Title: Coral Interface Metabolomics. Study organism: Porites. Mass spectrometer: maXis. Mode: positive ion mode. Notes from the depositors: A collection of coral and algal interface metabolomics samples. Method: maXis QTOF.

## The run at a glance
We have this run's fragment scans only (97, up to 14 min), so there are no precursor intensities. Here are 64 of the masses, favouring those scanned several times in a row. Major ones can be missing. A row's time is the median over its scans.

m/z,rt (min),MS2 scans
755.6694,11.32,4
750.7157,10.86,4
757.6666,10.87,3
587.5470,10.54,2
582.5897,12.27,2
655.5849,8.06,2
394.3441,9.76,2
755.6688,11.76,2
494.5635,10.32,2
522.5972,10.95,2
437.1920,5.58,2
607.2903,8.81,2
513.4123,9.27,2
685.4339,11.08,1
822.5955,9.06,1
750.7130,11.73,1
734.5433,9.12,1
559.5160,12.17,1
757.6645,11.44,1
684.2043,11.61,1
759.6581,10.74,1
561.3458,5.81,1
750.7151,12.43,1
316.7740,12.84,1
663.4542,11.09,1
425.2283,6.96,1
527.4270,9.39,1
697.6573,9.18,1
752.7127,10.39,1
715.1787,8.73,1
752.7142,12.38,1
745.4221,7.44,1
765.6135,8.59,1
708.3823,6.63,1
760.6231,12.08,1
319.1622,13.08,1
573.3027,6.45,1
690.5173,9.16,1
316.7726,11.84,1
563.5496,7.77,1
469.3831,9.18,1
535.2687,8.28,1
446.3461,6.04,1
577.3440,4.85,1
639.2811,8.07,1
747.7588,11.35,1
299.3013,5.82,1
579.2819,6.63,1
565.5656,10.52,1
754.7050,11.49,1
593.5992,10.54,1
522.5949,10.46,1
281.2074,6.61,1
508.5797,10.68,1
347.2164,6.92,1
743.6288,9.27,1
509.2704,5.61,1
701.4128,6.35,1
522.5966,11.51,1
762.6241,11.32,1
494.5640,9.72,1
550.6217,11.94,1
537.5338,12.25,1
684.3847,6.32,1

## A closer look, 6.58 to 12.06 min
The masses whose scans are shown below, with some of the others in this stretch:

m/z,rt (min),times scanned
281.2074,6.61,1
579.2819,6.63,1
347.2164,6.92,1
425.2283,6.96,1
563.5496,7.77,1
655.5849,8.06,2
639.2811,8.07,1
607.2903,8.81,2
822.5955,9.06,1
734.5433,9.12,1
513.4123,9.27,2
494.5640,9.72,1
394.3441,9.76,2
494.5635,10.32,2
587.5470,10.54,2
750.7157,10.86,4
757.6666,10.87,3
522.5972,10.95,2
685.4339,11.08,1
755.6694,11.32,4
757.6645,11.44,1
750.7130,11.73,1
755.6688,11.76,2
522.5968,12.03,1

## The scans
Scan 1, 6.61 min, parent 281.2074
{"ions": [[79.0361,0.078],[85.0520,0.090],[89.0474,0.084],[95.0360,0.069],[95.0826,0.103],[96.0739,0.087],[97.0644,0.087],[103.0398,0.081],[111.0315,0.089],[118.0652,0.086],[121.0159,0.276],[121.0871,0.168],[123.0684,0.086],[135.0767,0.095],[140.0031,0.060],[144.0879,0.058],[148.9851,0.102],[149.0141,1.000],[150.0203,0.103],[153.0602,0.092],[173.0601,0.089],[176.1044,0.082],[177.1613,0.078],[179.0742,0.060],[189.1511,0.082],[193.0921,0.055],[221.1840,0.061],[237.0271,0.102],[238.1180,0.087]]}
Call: No formula scored well. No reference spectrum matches.

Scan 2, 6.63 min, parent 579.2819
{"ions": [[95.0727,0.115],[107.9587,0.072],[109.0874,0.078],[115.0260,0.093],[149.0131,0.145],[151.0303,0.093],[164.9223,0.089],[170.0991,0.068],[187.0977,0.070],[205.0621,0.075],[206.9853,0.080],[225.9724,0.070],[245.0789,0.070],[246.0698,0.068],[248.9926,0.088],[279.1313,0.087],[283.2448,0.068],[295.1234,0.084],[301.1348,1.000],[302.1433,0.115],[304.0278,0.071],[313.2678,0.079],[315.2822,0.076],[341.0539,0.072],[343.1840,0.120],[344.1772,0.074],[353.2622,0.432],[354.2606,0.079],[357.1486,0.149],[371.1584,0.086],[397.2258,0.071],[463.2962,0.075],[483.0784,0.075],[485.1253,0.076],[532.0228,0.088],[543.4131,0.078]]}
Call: Best ion formula, uncertain: C25H48NaO11S+. This ion alone may not settle the call. Much of the strong signal is not assigned to this ion.

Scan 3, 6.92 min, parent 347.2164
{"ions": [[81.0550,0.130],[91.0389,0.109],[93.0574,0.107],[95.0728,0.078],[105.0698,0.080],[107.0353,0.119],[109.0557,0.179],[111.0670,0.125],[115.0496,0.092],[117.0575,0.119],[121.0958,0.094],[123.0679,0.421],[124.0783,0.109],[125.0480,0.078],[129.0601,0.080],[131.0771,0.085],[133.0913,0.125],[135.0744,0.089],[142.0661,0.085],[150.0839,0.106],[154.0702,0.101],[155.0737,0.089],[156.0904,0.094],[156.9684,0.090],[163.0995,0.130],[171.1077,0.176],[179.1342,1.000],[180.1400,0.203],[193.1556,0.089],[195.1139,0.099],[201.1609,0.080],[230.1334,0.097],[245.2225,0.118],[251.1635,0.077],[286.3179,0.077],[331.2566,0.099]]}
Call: Low-mass fragments fit 115.0496 C4H7N2O2+, 105.0698 C8H9+, 91.0389 C3H7O3+. No formula scored well. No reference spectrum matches.

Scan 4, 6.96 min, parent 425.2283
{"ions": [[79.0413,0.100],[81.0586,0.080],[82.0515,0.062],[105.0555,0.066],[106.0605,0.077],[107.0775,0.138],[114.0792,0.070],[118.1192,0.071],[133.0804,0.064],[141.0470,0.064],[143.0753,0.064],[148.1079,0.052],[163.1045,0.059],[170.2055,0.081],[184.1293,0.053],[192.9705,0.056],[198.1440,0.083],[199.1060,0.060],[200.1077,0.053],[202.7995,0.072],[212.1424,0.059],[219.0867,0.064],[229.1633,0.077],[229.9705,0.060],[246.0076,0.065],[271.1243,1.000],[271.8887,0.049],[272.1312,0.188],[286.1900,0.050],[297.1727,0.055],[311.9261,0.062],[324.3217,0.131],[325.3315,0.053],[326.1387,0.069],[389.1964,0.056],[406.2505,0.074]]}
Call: Low-mass fragments fit 148.1079 C5H14N3O2+, 105.0555 C4H9O3+. No formula scored well. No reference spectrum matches.

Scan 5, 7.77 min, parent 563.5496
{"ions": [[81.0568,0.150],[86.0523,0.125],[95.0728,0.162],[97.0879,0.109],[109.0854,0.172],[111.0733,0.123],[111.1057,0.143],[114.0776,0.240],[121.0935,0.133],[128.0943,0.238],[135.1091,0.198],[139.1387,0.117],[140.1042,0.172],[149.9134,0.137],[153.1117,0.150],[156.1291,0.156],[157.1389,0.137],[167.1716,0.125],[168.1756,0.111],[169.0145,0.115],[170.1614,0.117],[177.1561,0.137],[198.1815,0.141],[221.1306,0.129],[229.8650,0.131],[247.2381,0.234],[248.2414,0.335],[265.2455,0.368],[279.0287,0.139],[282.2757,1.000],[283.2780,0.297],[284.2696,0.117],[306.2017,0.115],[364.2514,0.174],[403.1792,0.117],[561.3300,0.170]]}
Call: Best ion formula, uncertain: C36H71N2O2+. The call may need more than this one scan. Much of the strong signal is not assigned to this ion.

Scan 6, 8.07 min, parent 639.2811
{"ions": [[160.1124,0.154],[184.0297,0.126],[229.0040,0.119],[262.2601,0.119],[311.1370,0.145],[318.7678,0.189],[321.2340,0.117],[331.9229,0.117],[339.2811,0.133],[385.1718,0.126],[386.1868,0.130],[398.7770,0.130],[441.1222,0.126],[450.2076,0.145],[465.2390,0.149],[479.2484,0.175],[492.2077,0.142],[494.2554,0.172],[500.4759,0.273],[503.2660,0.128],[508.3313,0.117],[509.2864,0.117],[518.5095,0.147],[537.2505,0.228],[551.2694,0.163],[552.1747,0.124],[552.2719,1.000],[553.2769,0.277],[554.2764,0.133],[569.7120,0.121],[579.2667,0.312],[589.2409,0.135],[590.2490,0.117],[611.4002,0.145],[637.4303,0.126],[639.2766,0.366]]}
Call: Best ion formula, uncertain: C36H39N4O7+. A better scan would help confirm this.

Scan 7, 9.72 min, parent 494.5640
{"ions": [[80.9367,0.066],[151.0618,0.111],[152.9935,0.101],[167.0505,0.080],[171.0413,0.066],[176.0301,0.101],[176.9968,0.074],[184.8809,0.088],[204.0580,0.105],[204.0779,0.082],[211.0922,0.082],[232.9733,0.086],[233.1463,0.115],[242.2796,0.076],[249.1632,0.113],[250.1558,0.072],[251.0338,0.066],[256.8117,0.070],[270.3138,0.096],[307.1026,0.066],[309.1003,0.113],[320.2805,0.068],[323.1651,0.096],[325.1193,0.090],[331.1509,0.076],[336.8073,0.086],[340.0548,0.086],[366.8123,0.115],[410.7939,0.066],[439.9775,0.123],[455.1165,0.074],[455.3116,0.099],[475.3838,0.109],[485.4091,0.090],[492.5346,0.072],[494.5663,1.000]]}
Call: Best ion formula, uncertain: C34H72N+. A better scan would help confirm this.

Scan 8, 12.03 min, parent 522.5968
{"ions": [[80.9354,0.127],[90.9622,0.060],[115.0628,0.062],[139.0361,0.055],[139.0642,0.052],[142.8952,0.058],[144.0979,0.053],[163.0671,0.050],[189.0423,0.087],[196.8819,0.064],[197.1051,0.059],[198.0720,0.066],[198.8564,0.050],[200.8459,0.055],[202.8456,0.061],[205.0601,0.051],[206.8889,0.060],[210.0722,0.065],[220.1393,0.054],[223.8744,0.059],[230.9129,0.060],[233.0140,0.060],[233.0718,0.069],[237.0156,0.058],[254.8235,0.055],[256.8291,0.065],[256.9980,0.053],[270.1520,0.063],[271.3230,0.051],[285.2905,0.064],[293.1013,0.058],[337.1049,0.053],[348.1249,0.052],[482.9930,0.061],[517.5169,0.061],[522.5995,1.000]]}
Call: Best ion formula, uncertain: C36H76N+. A better scan would help confirm this.

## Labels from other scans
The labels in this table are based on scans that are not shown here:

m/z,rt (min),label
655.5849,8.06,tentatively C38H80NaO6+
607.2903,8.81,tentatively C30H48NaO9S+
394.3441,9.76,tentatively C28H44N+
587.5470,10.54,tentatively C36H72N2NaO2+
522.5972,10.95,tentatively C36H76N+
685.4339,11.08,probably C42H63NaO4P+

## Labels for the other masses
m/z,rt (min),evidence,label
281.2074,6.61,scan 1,not assigned
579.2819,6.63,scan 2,tentatively C25H48NaO11S+ (the spectrum may be mixed)
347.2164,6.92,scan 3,not assigned
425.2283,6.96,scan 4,not assigned
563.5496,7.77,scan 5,tentatively C36H71N2O2+ (the spectrum may be mixed)
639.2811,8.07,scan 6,tentatively C36H39N4O7+
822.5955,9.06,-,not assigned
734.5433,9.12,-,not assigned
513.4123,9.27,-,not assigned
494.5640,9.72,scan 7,tentatively C34H72N+
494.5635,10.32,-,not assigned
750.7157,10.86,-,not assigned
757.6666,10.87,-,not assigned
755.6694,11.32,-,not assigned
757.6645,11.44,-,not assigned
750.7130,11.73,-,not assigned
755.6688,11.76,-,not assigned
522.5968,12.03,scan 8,tentatively C36H76N+